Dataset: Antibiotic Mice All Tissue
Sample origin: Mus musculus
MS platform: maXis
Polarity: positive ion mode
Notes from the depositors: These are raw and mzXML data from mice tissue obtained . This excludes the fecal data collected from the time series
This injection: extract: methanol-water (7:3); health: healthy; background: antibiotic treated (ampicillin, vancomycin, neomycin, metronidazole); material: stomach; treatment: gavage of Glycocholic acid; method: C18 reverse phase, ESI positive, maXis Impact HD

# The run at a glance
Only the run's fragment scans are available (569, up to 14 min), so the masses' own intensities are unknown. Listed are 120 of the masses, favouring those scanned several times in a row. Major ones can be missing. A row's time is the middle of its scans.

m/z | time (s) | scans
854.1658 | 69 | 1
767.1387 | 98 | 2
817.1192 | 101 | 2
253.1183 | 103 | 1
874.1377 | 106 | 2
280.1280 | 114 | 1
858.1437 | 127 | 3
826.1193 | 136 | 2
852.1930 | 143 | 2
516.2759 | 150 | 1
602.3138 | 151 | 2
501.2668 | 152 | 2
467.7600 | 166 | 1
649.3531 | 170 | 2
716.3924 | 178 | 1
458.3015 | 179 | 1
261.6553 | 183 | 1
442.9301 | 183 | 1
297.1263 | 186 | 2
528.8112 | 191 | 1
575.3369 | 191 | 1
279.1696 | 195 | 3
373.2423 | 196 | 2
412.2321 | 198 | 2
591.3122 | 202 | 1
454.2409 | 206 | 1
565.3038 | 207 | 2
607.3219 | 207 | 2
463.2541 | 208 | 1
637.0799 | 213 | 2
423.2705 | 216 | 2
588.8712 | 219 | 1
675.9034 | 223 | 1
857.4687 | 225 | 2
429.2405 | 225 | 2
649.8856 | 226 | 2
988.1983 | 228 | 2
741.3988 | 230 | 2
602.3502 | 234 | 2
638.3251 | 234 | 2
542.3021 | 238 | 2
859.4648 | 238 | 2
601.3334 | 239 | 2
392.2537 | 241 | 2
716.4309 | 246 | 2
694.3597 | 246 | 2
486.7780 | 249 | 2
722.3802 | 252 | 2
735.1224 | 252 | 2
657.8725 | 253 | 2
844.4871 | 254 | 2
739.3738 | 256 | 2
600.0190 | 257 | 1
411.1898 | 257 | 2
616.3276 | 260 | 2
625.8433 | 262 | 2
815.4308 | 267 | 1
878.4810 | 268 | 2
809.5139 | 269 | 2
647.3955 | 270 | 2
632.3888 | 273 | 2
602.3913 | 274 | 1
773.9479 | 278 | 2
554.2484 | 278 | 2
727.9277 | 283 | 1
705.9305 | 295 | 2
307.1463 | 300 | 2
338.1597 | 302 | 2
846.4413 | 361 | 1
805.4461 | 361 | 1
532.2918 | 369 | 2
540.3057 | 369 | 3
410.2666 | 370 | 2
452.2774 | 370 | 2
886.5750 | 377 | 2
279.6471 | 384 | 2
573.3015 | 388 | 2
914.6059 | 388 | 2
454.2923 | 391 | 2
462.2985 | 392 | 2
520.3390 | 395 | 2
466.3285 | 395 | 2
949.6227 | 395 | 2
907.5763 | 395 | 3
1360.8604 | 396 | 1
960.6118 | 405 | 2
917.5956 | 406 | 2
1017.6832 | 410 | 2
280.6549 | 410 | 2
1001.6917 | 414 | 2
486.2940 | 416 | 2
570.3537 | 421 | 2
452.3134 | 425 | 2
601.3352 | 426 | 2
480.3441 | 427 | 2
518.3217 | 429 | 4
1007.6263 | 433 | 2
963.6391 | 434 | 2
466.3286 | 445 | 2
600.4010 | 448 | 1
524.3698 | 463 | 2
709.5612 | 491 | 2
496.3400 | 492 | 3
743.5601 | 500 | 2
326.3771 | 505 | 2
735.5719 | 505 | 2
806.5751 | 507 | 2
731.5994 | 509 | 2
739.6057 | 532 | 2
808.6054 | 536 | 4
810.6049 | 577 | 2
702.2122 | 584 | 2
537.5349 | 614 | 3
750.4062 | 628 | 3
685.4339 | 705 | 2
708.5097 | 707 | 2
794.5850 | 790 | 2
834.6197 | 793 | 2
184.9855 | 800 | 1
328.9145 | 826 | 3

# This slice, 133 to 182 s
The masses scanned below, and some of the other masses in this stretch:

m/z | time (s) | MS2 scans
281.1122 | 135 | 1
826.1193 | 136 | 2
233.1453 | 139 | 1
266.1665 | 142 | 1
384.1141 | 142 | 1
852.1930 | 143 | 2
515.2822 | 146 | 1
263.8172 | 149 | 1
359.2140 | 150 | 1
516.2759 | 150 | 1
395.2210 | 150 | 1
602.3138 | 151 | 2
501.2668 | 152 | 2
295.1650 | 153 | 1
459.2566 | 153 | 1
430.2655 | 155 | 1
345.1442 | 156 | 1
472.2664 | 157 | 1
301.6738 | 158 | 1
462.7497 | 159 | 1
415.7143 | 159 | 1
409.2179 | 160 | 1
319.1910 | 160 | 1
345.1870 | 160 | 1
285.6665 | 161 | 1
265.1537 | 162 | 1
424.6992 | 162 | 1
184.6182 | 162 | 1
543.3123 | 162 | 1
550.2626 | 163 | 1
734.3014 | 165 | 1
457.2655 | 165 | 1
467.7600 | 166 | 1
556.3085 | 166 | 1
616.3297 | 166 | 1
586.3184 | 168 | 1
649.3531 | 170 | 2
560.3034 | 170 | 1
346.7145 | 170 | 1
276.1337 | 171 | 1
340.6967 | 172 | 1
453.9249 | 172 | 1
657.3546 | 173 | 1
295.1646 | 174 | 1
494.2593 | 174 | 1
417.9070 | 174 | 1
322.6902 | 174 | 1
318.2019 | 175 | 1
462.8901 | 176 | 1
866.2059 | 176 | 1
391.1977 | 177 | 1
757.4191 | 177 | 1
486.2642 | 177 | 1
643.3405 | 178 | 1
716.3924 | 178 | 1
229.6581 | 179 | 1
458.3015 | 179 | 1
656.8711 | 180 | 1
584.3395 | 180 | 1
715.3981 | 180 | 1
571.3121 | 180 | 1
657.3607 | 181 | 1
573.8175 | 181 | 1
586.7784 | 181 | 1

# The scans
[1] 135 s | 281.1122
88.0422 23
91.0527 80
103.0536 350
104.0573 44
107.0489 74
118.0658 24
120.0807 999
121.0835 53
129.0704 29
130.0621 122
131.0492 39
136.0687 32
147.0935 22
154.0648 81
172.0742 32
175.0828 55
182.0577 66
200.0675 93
[M+H]+ of C13H16N2O5. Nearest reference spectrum Asp-Phe, NC(CC(=O)O)C(O)=NC(Cc1ccccc1)C(=O)O; the fit is partial, so an isomer is as likely.
Peak assignments:
172.0742 C11H10NO+
154.0648 C11H8N+
131.0492 C9H7O+
129.0704 C10H9+
120.0807 C8H10N+
118.0658 C8H8N+
107.0489 C7H7O+
103.0536 C8H7+
91.0527 C7H7+

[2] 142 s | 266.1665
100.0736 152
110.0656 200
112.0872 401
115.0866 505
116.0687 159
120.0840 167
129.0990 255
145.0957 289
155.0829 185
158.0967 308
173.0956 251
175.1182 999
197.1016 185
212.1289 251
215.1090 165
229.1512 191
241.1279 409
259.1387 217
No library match. Formula: undetermined. Low-mass fragments fit 158.0967 C11H12N+, 115.0866 C5H11N2O+.

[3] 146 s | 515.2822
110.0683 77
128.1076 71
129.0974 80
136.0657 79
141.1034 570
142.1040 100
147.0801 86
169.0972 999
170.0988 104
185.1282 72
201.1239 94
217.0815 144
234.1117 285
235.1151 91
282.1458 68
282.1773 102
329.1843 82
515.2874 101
Ion C22H39N6O8+, likely [M+H]+ of C22H38N6O8; structure open. Estimated probability 0.94.
Peak assignments:
329.1843 C19H25N2O3+
282.1773 C9H24N5O5+
234.1117 C13H16NO3+
201.1239 C9H17N2O3+
185.1282 C9H17N2O2+
169.0972 C8H13N2O2+
147.0801 C10H11O+
128.1076 C7H14NO+

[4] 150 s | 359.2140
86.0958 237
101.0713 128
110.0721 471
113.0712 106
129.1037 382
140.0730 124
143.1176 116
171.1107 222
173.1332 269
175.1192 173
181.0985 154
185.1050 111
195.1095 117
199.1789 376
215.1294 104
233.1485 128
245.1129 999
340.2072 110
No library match. Formula: undetermined. Low-mass fragments fit 113.0712 C5H9N2O+, 101.0713 C4H9N2O+, 86.0958 C5H12N+. Possible markers: 86.0958 (leucine or isoleucine immonium).

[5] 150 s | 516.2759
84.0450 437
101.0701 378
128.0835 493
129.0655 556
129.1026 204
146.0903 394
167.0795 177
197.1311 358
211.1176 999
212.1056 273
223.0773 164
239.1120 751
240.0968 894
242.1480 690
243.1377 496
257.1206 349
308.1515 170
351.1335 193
Ion C21H38N7O8+, likely [M+H]+ of C21H37N7O8; structure open. Estimated probability 0.95.
Peak assignments:
243.1377 C16H19O2+
242.1480 C11H20N3O3+
212.1056 C14H14NO+
197.1311 C15H17+
167.0795 C6H9N5O+•
129.1026 C6H13N2O+
129.0655 C5H9N2O2+
101.0701 C4H9N2O+
84.0450 C4H6NO+
Chance of each structure for C21H37N7O8 [M+H]+:
CC(C)CC(NC(=O)C(CCC(N)=O)NC(=O)C(CCC(N)=O)NC(=O)C(N)CCC(N)=O)C(=O)O (in silico), p=0.09
CCC(C)C(NC(=O)C(CCC(N)=O)NC(=O)C(CCC(N)=O)NC(=O)C(N)CCC(N)=O)C(=O)O (in silico), p=0.07
other, p=0.84

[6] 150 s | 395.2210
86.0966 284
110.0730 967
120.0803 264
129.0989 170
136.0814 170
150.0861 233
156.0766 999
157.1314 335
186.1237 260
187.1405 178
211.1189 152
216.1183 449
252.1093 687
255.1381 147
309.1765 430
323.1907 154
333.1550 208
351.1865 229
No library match. Formula: undetermined. Low-mass fragments fit 120.0803 C8H10N+, 86.0966 C5H12N+. Possible markers: 120.0803 (phenylalanine immonium), 86.0966 (leucine or isoleucine immonium).

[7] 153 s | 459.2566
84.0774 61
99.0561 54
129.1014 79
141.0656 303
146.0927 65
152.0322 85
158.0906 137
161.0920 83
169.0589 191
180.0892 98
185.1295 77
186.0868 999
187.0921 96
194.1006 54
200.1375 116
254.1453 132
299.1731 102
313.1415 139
Tentative composition C19H35N6O7+. This scan alone may not settle the call. Estimated probability 0.73.
Peak assignments:
313.1415 C17H19N3O3+•
254.1453 C7H20N5O5+
194.1006 C7H16NO5+
186.0868 C7H12N3O3+
161.0920 C6H13N2O3+
146.0927 C5H12N3O2+
141.0656 C6H9N2O2+
129.1014 C6H13N2O+
99.0561 C4H7N2O+
Chance of each structure for C19H34N6O7 [M+H]+:
CC(C)CC(NC(=O)C(CCC(N)=O)NC(=O)C(CCC(N)=O)NC(=O)C(C)N)C(=O)O (in silico), p=0.09
CCC(C)C(NC(=O)C(CCC(N)=O)NC(=O)C(CCC(N)=O)NC(=O)C(C)N)C(=O)O (in silico), p=0.03
other, p=0.88

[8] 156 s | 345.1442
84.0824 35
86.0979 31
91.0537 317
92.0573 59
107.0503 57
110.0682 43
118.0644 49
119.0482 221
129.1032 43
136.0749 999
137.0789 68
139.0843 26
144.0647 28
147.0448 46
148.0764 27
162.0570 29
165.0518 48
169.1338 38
[M+H]+ of C18H20N2O5; a weak lead is Tyr-Tyr, NC(Cc1ccc(O)cc1)C(=O)NC(Cc1ccc(O)cc1)C(=O)O or something close to it. Estimated probability 0.64. Class: Carboxylic acids and derivatives.
Peak assignments:
136.0749 C8H10NO+
119.0482 C8H7O+
118.0644 C8H8N+
91.0537 C7H7+

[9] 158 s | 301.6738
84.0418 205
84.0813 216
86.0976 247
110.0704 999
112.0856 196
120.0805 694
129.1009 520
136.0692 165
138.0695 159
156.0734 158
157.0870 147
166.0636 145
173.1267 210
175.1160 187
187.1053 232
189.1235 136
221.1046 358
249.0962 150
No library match. Formula: undetermined. Low-mass fragments fit 84.0813 C5H10N+. Possible markers: 84.0813 (lysine or pipecolate immonium).

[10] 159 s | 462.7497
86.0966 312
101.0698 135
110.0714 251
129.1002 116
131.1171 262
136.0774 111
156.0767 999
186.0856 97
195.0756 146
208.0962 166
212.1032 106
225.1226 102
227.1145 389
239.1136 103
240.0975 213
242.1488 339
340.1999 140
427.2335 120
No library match. Formula: undetermined. Low-mass fragments fit 101.0698 C4H9N2O+, 86.0966 C5H12N+. Possible markers: 86.0966 (leucine or isoleucine immonium).

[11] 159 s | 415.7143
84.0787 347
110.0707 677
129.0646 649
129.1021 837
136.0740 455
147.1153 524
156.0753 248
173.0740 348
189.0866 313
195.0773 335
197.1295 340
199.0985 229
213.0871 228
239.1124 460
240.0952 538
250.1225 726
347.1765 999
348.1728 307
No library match. Formula: undetermined.

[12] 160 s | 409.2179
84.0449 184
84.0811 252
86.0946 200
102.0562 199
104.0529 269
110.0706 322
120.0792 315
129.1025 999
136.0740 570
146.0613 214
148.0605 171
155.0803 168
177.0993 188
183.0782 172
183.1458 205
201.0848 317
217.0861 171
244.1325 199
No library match. Formula: undetermined. Low-mass fragments fit 129.1025 C6H13N2O+, 84.0811 C5H10N+, 84.0449 C4H6NO+. Possible markers: 84.0811 (lysine or pipecolate immonium), 84.0449 (glutamate or glutamine fragment).

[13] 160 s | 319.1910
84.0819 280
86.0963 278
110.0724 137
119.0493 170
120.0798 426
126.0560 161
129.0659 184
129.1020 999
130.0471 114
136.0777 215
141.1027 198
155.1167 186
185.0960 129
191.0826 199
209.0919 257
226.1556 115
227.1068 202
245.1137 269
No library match. Formula: undetermined. Low-mass fragments fit 141.1027 C7H13N2O+, 120.0798 C8H10N+, 86.0963 C5H12N+. Possible markers: 120.0798 (phenylalanine immonium), 86.0963 (leucine or isoleucine immonium).

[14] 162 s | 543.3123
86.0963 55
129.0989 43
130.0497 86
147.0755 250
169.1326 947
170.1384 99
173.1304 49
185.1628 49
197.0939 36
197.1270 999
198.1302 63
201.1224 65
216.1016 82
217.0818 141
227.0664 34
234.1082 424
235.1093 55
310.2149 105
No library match. Tentative formulas, best first: C24H43N6O8+ 0.36; C27H47N2O7S+ 0.08. Low-mass fragments fit 147.0755 C5H11N2O3+, 130.0497 C5H8NO3+, 86.0963 C5H12N+.

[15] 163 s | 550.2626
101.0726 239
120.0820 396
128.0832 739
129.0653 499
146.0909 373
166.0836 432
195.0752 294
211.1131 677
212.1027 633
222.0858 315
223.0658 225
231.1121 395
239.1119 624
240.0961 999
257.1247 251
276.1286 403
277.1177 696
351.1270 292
Ion C24H36N7O8+, likely [M+H]+ of C24H35N7O8; structure open. Estimated probability 0.95.
Peak assignments:
276.1286 C9H18N5O5+
240.0961 C10H14N3O4+
231.1121 C13H15N2O2+
223.0658 C5H11N4O6+
222.0858 C10H12N3O3+
212.1027 C9H14N3O3+
195.0752 C9H11N2O3+
146.0909 C5H12N3O2+
129.0653 C5H9N2O2+
Chance of each structure for C24H35N7O8 [M+H]+:
NC(=O)CCC(N)C(=O)NC(CCC(N)=O)C(=O)NC(CCC(N)=O)C(=O)NC(Cc1ccccc1)C(=O)O (in silico), p=0.17
CC(NC(=O)CN)C(=O)NC(CCC(N)=O)C(=O)NC(CCC(N)=O)C(=O)NC(Cc1ccccc1)C(=O)O (in silico), p=0.03
other, p=0.80

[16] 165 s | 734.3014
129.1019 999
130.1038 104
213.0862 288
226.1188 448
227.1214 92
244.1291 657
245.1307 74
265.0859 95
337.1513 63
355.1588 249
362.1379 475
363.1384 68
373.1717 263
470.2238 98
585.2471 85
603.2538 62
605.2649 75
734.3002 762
Ion C29H48N7O13S+, likely [M+H]+ of C29H47N7O13S; structure open. Estimated probability 0.93.
Peak assignments:
734.3002 C29H48N7O13S+ precursor
226.1188 C10H16N3O3+
129.1019 C6H13N2O+

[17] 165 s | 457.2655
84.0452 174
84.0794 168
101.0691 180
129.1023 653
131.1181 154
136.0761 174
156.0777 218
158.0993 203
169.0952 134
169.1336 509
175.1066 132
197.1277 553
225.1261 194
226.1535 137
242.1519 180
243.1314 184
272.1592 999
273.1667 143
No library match. Formula: undetermined. Low-mass fragments fit 169.1336 C9H17N2O+, 136.0761 C8H10NO+, 131.1181 C6H15N2O+, 129.1023 C6H13N2O+, 84.0794 C5H10N+, 84.0452 C4H6NO+. Possible markers: 136.0761 (tyrosine immonium), 84.0794 (lysine or pipecolate immonium), 84.0452 (glutamate or glutamine fragment).

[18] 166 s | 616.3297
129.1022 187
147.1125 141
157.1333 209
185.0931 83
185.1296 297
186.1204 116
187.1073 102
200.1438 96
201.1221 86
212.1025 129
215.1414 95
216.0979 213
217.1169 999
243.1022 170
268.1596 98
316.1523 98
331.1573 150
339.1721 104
Tentative composition C26H46N7O10+. Estimated probability 0.59.
Peak assignments:
268.1596 C8H22N5O5+
217.1169 C9H17N2O4+
215.1414 C15H19O+
212.1025 C9H14N3O3+
201.1221 C9H17N2O3+
200.1438 C14H18N+
187.1073 C8H15N2O3+
157.1333 C8H17N2O+
147.1125 C6H15N2O2+
129.1022 C6H13N2O+

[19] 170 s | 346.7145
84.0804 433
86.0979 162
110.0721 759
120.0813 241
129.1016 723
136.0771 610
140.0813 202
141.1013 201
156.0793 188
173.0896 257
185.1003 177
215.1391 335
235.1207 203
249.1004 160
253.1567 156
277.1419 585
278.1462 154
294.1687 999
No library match. Formula: undetermined. Low-mass fragments fit 120.0813 C8H10N+, 84.0804 C5H10N+. Possible markers: 120.0813 (phenylalanine immonium), 84.0804 (lysine or pipecolate immonium).

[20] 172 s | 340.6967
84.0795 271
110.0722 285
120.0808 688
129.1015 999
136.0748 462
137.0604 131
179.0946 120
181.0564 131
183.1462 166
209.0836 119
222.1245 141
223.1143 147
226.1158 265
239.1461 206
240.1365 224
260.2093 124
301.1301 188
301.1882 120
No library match. Formula: undetermined. Low-mass fragments fit 120.0808 C8H10N+, 84.0795 C5H10N+. Possible markers: 120.0808 (phenylalanine immonium), 84.0795 (lysine or pipecolate immonium).

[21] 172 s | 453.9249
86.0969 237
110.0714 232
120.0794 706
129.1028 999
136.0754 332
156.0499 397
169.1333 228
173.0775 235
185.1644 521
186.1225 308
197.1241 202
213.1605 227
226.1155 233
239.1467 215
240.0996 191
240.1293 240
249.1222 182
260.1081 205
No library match. Formula: undetermined. Low-mass fragments fit 129.1028 C6H13N2O+, 86.0969 C5H12N+. Possible markers: 86.0969 (leucine or isoleucine immonium).

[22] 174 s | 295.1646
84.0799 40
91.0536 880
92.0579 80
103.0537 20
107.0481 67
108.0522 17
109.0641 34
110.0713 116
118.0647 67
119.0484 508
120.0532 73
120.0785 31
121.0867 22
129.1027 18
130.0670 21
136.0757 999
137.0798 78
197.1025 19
[M+H]+ of C15H22N2O4: H-Tyr-Leu-OH, CC(C)CC(NC(=O)C(N)Cc1ccc(O)cc1)C(=O)O, or an isomer much like it. Estimated probability 0.92.
Peak assignments:
136.0757 C8H10NO+
119.0484 C8H7O+
118.0647 C8H8N+
107.0481 C7H7O+
91.0536 C7H7+
Chance of each structure for C15H22N2O4 [M+H]+:
H-Tyr-Leu-OH, CC(C)CC(NC(=O)C(N)Cc1ccc(O)cc1)C(=O)O, p=0.39
H-Tyr-Ile-OH, CCC(C)C(NC(=O)C(N)Cc1ccc(O)cc1)C(=O)O, p=0.09
other, p=0.52

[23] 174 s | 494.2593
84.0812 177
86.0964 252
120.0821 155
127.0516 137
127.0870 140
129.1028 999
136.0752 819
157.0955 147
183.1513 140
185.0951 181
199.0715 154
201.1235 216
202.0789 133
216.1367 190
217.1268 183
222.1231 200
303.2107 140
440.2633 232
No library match. Formula: undetermined. Low-mass fragments fit 129.1028 C6H13N2O+, 127.0870 C6H11N2O+, 86.0964 C5H12N+, 84.0812 C5H10N+. Possible markers: 86.0964 (leucine or isoleucine immonium), 84.0812 (lysine or pipecolate immonium).

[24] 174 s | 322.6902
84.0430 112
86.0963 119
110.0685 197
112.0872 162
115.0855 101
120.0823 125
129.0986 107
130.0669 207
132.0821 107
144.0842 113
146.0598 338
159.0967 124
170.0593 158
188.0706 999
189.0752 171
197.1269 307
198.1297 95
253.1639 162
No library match. Formula: undetermined. Low-mass fragments fit 115.0855 C5H11N2O+, 86.0963 C5H12N+.

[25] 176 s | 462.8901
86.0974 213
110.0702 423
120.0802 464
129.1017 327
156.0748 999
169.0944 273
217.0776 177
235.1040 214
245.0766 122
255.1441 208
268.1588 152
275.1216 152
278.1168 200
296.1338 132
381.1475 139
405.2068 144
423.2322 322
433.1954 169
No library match. Formula: undetermined. Low-mass fragments fit 120.0802 C8H10N+. Possible markers: 120.0802 (phenylalanine immonium).

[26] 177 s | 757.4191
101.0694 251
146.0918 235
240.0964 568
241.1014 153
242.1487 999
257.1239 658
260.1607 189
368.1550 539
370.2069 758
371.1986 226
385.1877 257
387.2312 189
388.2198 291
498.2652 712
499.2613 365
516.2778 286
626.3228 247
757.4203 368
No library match. Tentative formulas, best first: C32H57N10O11+ 0.19. Low-mass fragments fit 101.0694 C4H9N2O+.

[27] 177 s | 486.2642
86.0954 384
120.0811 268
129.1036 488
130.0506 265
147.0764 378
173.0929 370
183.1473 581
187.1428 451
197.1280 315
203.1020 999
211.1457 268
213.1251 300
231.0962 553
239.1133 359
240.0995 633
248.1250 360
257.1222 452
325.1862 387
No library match. Formula: undetermined. Low-mass fragments fit 120.0811 C8H10N+, 86.0954 C5H12N+. Possible markers: 120.0811 (phenylalanine immonium), 86.0954 (leucine or isoleucine immonium).

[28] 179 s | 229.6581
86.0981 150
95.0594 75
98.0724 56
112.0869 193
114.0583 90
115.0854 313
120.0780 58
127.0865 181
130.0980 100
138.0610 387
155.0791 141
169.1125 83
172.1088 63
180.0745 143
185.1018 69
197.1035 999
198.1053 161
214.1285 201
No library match. Formula: undetermined.

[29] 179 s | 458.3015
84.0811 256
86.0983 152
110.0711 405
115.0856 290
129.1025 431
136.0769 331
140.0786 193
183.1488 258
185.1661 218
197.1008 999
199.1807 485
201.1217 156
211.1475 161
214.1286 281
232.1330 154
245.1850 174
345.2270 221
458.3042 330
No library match. Formula: undetermined. Low-mass fragments fit 129.1025 C6H13N2O+, 115.0856 C5H11N2O+, 84.0811 C5H10N+. Possible markers: 84.0811 (lysine or pipecolate immonium).

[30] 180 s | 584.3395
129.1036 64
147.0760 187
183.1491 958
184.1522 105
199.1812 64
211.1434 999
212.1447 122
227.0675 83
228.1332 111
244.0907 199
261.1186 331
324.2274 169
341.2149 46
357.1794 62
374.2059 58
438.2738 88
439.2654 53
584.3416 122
Ion C26H46N7O8+, likely [M+H]+ of C26H45N7O8; structure open. Estimated probability 0.97. Class: Polypeptides.
Peak assignments:
584.3416 C26H46N7O8+ precursor
374.2059 C20H28N3O4+
324.2274 C17H30N3O3+
261.1186 C9H17N4O5+
228.1332 C10H18N3O3+
227.0675 C10H7N6O+
211.1434 C11H19N2O2+
199.1812 C11H23N2O+
183.1491 C10H19N2O+
147.0760 C5H11N2O3+

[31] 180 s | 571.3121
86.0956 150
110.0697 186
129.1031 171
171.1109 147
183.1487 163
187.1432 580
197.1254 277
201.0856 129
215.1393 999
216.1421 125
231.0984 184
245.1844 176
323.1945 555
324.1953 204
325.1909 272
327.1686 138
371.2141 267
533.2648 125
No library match. Tentative formulas, best first: C30H43N4O7+ 0.27. Low-mass fragments fit 86.0956 C5H12N+. Possible markers: 86.0956 (leucine or isoleucine immonium).

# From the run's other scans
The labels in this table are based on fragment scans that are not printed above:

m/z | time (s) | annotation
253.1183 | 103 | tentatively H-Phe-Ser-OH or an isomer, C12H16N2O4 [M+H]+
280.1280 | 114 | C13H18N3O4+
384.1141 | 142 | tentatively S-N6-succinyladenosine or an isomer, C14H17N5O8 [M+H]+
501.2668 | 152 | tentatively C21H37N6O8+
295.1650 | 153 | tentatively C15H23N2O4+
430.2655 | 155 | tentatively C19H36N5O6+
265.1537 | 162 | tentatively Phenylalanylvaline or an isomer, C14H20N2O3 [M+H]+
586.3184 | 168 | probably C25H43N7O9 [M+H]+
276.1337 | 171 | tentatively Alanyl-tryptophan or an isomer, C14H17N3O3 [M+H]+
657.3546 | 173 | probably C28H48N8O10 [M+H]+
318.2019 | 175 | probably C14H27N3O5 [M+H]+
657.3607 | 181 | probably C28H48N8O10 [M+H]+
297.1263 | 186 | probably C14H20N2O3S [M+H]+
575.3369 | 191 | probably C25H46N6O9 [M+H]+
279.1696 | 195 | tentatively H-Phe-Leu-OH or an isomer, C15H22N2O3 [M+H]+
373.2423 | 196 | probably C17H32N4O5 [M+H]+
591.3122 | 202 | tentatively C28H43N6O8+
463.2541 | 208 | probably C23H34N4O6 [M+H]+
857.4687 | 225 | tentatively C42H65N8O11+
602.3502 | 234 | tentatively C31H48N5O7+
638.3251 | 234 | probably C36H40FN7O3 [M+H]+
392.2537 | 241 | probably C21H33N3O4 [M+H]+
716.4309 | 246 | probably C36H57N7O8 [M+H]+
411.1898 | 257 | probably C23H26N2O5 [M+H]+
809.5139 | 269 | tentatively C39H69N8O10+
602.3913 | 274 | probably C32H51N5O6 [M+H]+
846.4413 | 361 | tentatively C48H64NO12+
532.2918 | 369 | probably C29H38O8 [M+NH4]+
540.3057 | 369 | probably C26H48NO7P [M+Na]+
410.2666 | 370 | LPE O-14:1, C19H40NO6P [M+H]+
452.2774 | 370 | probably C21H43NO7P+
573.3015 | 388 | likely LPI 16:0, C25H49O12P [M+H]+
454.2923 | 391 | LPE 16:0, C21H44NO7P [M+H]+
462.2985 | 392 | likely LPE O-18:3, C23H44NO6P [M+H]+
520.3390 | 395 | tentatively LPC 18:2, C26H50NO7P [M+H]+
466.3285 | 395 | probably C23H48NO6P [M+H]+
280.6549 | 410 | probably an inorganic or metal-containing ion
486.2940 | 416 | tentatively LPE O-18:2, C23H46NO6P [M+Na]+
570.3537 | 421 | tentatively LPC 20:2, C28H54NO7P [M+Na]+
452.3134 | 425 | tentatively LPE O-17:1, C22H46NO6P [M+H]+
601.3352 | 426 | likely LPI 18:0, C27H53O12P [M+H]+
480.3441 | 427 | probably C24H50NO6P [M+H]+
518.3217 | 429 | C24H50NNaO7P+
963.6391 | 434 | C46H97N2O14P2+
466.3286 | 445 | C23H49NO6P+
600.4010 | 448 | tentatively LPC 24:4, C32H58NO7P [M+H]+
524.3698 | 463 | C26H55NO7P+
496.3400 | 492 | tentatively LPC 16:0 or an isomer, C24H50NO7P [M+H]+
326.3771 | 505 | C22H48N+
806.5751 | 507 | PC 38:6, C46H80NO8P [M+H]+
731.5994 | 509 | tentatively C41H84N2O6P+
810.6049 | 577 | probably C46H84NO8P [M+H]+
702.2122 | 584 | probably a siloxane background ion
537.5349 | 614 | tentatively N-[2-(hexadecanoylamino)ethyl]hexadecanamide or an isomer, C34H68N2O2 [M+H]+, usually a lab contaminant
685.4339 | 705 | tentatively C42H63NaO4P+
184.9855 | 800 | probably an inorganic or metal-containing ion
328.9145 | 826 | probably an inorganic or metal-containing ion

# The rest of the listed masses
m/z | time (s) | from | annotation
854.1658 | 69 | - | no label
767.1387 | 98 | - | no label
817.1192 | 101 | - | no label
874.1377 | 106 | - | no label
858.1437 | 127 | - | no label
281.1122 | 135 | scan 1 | tentatively Asp-Phe or an isomer, C13H16N2O5 [M+H]+
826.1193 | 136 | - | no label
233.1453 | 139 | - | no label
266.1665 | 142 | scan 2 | no label
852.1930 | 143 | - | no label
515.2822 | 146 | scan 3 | probably C22H38N6O8 [M+H]+
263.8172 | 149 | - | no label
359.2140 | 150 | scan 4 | no label
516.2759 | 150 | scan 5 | probably C21H37N7O8 [M+H]+
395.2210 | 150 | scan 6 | no label
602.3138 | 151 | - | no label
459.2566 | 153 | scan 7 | tentatively C19H35N6O7+
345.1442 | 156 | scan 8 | tentatively Tyr-Tyr or an isomer, C18H20N2O5 [M+H]+
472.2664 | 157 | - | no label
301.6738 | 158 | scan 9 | no label
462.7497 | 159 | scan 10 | no label
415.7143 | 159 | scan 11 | no label
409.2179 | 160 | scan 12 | no label
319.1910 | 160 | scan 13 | no label
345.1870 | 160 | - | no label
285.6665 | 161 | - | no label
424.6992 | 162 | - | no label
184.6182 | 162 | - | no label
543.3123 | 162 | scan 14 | no label
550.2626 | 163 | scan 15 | probably C24H35N7O8 [M+H]+
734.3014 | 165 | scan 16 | probably C29H47N7O13S [M+H]+
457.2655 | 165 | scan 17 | no label
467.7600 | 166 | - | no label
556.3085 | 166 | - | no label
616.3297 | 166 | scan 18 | tentatively C26H46N7O10+
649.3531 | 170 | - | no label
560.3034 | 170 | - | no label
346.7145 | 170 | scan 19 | no label
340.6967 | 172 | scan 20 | no label
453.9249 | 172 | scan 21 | no label
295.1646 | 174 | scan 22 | H-Tyr-Leu-OH or an isomer, C15H22N2O4 [M+H]+
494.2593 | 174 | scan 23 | no label
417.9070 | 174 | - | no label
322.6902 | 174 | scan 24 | no label
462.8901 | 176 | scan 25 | no label
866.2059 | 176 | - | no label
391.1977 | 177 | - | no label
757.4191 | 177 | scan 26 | no label
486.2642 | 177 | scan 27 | no label
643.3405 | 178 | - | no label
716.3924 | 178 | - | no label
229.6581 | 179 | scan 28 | no label
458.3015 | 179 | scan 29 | no label
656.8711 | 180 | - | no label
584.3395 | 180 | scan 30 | probably C26H45N7O8 [M+H]+
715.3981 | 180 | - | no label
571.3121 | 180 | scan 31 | no label
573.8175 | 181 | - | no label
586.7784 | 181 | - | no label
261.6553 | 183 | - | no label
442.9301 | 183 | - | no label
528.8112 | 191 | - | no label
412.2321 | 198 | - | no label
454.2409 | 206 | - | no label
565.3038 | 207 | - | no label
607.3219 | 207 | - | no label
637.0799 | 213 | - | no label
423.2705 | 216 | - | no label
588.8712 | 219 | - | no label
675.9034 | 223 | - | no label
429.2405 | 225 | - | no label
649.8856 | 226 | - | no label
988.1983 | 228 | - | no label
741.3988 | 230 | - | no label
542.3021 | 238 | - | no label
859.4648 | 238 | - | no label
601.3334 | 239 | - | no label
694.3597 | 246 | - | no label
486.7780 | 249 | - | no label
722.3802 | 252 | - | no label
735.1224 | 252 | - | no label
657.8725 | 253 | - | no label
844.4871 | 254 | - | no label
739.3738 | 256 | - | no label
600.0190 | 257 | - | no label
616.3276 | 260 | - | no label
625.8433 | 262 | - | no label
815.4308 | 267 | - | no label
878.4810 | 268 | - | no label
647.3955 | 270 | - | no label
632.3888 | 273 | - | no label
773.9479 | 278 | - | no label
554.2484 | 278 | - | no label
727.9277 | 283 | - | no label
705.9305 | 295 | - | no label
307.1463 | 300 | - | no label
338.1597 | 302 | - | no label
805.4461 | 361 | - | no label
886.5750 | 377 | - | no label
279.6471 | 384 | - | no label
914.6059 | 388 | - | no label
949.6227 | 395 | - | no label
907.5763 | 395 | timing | probably [2M+H]+ of the molecule that gives 454.2923 (LPE 16:0)
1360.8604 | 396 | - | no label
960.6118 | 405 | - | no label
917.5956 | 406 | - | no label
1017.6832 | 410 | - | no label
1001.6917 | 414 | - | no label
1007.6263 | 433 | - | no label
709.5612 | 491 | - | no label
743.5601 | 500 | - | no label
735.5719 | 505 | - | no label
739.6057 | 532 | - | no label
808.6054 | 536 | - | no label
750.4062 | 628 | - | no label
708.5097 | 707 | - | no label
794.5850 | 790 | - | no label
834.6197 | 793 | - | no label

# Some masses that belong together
- At 391 s, 2 masses probably come from one molecule, LPE 16:0 (C21H44NO7P): 454.2923 [M+H]+ and 907.5763 [2M+H]+.